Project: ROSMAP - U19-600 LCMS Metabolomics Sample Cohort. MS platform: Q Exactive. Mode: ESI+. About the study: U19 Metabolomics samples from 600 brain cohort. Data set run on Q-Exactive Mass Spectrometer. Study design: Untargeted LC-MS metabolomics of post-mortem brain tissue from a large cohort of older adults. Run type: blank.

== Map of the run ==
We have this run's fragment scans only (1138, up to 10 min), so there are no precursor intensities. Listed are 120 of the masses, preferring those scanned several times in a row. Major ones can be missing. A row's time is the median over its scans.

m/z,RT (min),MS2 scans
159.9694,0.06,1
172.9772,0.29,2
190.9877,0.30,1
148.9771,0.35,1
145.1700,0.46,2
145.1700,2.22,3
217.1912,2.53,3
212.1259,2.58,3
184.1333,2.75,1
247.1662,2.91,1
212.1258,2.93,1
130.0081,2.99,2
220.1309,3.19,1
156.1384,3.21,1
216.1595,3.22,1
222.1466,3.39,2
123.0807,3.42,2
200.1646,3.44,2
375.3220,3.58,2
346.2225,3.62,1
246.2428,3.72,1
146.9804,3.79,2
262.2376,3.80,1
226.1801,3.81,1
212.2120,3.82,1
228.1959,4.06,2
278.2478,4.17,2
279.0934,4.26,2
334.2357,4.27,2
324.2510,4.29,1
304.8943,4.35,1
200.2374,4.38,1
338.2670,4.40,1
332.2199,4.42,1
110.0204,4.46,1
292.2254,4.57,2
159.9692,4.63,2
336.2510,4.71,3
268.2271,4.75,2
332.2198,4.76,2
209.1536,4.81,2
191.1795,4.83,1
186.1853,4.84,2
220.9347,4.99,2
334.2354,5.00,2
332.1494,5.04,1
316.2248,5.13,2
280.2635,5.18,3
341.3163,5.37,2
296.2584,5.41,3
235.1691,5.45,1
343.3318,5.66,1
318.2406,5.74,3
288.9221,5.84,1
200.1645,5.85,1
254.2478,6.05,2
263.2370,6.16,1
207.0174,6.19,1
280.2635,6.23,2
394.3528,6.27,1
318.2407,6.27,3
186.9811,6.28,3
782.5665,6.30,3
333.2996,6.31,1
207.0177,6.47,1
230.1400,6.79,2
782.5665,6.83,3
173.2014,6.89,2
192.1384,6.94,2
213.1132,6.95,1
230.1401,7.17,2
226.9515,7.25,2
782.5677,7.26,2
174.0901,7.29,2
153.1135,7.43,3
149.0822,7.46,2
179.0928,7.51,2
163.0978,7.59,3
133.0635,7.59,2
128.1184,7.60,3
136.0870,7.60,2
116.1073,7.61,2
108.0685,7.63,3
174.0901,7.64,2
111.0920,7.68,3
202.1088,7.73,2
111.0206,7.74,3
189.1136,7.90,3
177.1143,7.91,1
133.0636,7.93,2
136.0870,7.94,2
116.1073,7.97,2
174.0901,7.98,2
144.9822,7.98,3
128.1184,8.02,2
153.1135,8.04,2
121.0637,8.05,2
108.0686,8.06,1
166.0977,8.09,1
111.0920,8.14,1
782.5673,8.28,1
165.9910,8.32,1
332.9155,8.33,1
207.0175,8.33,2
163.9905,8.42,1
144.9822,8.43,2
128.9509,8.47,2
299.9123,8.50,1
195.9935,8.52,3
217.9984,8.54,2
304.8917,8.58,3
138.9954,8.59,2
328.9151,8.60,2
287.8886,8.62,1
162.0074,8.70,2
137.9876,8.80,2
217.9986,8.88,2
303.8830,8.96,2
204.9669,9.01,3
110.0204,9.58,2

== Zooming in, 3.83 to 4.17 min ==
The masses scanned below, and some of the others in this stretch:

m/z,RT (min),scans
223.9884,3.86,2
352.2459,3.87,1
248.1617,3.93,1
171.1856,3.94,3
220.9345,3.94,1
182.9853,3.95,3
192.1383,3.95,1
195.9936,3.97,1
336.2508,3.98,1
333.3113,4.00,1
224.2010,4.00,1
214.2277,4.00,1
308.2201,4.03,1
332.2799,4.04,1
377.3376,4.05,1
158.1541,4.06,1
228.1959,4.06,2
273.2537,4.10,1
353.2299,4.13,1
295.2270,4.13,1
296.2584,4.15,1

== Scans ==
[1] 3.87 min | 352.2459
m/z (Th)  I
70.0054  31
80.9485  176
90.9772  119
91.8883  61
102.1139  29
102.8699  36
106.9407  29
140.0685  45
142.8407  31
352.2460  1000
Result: The ion is C18H35NNaO4+. This ion alone may not settle the call.

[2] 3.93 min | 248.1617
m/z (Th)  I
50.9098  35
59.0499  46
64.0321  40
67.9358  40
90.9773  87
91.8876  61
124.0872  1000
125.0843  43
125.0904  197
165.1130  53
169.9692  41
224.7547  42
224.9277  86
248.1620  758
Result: Ion formula probably C13H23NNaO2+. This ion alone may not settle the call.

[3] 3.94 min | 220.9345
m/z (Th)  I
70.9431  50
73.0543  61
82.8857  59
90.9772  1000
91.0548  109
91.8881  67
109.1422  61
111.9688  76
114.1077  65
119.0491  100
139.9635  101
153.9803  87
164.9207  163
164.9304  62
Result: Likely inorganic or metal-containing ion.

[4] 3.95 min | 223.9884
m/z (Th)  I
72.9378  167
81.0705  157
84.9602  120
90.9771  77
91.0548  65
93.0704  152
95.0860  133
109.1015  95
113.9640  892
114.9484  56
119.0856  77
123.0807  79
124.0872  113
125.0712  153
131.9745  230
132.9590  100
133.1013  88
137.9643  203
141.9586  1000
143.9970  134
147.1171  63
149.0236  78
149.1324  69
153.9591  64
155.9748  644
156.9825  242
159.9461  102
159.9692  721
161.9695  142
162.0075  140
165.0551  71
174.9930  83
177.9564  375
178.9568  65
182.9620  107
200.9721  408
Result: Likely inorganic or metal-containing ion.

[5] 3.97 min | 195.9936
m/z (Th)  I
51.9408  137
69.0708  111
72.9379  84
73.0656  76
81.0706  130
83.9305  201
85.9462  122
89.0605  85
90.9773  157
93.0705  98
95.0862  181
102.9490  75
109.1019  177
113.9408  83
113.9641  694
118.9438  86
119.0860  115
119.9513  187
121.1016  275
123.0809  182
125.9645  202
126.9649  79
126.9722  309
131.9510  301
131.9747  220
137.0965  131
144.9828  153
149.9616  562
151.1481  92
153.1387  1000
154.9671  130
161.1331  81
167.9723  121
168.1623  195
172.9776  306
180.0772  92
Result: Likely inorganic or metal-containing ion.

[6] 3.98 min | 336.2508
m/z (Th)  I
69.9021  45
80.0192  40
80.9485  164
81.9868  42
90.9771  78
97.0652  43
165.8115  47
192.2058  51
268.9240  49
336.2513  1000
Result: The ion is C18H35NNaO3+. This ion alone may not settle the call.

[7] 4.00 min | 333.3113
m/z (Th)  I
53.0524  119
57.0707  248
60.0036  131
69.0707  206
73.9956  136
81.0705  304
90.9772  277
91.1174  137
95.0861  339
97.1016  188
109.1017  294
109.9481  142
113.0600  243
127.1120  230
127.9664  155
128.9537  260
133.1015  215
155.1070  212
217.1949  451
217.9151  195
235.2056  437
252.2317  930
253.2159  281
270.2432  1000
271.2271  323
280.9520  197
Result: By mass alone: 133.1015 C10H13+, 127.1120 C8H15O+, 113.0600 C6H9O2+, 109.1017 C8H13+, 97.1016 C7H13+, 95.0861 C7H11+, 81.0705 C6H9+. No formula scored well. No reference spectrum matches.

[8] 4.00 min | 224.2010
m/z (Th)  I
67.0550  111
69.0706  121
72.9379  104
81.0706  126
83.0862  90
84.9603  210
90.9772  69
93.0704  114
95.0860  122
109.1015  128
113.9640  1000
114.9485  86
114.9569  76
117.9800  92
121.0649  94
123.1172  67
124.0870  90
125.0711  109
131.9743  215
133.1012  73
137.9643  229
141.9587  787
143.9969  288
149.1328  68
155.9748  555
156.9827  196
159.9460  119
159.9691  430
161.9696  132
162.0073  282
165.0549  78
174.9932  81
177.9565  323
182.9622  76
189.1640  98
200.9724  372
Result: Ion formula probably C14H26NO+. Much of the strong signal is not assigned to this ion.

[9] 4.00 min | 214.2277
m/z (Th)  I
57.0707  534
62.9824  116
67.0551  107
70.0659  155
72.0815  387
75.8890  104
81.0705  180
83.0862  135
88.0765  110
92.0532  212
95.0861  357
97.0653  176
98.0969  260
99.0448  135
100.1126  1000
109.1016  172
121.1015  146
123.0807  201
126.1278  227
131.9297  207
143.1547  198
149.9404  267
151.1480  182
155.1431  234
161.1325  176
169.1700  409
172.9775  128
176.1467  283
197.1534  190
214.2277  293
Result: Ion formula probably C12H28N3+.
Fragment ions: 214.2277 C12H28N3+ (precursor) | 169.1700 C10H21N2+ | 143.1547 C8H19N2+ | 126.1278 C8H16N+ | 109.1016 C8H13+ | 100.1126 C6H14N+ | 98.0969 C6H12N+ | 95.0861 C7H11+ | 83.0862 C6H11+ | 81.0705 C6H9+ | 72.0815 C4H10N+ | 70.0659 C4H8N+ | 67.0551 C5H7+ | 57.0707 C4H9+

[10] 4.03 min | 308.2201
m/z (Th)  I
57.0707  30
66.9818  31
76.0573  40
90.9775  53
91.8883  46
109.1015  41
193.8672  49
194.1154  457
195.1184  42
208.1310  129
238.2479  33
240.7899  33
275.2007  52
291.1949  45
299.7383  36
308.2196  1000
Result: Ion formula probably C16H31NNaO3+. This scan alone may not settle the call.
Possible structures for C16H31NO3 [M+Na]+ (probability): Gly-C14:0, CCCCCCCCCCCCCC(=O)NCC(=O)O (13%) | other (87%)
Fragment ions: 308.2196 C16H31NNaO3+ (precursor) | 208.1310 C10H19NNaO2+ | 194.1154 C9H17NNaO2+ | 109.1015 C8H13+ | 57.0707 C4H9+

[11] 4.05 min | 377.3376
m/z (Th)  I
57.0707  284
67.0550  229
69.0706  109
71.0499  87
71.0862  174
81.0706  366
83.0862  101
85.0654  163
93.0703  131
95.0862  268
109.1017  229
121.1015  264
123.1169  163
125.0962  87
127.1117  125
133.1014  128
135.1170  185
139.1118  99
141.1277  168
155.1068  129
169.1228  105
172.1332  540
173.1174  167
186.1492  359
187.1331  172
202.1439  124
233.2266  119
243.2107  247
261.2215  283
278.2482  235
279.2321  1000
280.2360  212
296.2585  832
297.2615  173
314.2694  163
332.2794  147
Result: Precursor loses C2H7N to 332.2794. By mass alone: 173.1174 C9H17O3+, 172.1332 C9H18NO2+, 169.1228 C10H17O2+, 155.1068 C9H15O2+, 141.1277 C9H17O+, 139.1118 C9H15O+, 135.1170 C10H15+, 133.1014 C10H13+, 127.1117 C8H15O+, 125.0962 C8H13O+, 123.1169 C9H15+, 121.1015 C9H13+, 109.1017 C8H13+, 93.0703 C7H9+, 85.0654 C5H9O+. No formula scored well. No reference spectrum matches.

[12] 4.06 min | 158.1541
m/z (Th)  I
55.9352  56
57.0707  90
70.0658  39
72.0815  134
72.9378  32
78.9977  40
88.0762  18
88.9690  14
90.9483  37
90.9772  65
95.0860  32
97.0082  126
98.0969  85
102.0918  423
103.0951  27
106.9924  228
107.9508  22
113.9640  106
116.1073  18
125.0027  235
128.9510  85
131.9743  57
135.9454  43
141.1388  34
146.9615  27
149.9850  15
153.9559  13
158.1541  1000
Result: The ion is C9H20NO+.

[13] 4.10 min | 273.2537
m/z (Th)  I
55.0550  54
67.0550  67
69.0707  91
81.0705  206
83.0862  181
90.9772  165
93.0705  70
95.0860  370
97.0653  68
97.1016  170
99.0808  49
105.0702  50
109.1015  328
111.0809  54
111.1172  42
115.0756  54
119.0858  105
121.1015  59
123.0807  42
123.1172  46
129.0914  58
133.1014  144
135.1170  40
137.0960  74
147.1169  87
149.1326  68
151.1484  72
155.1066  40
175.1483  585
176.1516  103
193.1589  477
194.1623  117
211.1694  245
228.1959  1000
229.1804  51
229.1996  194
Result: Precursor loses C2H7N to 228.1959. By mass alone: 151.1484 C11H19+, 129.0914 C7H13O2+, 115.0756 C6H11O2+, 109.1015 C8H13+, 97.1016 C7H13+, 83.0862 C6H11+. Ranked ion formulas (unconfirmed): C15H33N2O2+ 0.25. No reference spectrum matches.

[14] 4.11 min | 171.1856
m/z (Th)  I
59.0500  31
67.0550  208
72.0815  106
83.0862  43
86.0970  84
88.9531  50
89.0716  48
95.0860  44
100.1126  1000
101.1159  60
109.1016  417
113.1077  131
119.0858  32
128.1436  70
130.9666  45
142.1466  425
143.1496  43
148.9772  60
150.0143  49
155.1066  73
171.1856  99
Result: C10H23N2+; most likely C10H22N2 as [M+H]+. No structure assigned.
Fragment ions: 171.1856 C10H23N2+ (precursor) | 128.1436 C8H18N+ | 113.1077 C6H13N2+ | 100.1126 C6H14N+ | 86.0970 C5H12N+ | 83.0862 C6H11+ | 72.0815 C4H10N+ | 67.0550 C5H7+

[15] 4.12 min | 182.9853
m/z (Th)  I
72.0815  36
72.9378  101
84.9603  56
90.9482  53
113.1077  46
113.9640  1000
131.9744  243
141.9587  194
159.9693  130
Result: Likely inorganic or metal-containing ion.

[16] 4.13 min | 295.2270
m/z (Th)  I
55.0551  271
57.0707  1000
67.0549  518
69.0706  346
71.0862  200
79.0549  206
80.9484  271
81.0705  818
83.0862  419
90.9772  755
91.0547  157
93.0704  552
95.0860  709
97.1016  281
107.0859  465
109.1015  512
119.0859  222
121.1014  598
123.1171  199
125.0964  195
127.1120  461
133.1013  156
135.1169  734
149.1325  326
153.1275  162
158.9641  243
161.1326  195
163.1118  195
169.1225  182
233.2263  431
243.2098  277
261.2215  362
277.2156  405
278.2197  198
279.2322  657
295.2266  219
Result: C18H31O3+; most likely C18H30O3 as [M+H]+. No structure assigned.
Fragment ions: 295.2266 C18H31O3+ (precursor) | 233.2263 C17H29+ | 169.1225 C10H17O2+ | 163.1118 C11H15O+ | 161.1326 C12H17+ | 153.1275 C10H17O+ | 149.1325 C11H17+ | 135.1169 C10H15+ | 133.1013 C10H13+ | 127.1120 C8H15O+ | 125.0964 C8H13O+ | 123.1171 C9H15+ | 121.1014 C9H13+ | 119.0859 C9H11+ | 109.1015 C8H13+ | 107.0859 C8H11+ | 97.1016 C7H13+ | 95.0860 C7H11+ | 93.0704 C7H9+ | 91.0547 C7H7+ | 83.0862 C6H11+ | 81.0705 C6H9+ | 79.0549 C6H7+ | 71.0862 C5H11+ | 69.0706 C5H9+ | 67.0549 C5H7+ | 57.0707 C4H9+ | 55.0551 C4H7+

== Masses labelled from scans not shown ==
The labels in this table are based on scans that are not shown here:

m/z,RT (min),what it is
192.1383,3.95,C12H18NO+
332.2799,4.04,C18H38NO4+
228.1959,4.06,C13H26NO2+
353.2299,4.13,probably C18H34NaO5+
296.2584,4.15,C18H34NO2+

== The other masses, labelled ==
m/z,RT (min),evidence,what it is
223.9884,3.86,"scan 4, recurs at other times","probably an inorganic or metal-containing ion (perhaps background, or a peak's tail)"
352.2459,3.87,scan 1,probably C18H35NNaO4+
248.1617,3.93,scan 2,tentatively C13H23NNaO2+
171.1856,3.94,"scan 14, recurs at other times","probably C10H22N2 [M+H]+ (perhaps background, or a peak's tail)"
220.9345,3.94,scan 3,probably an inorganic or metal-containing ion
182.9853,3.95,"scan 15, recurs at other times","probably an inorganic or metal-containing ion (perhaps background, or a peak's tail)"
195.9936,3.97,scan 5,probably an inorganic or metal-containing ion
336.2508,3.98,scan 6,probably C18H35NNaO3+
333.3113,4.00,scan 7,unassigned
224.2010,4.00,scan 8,tentatively C14H26NO+ (the spectrum may be mixed)
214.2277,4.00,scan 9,tentatively C12H28N3+
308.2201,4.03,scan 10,tentatively C16H31NNaO3+
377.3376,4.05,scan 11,unassigned
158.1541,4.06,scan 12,probably C9H20NO+
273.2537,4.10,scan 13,unassigned
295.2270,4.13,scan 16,probably C18H30O3 [M+H]+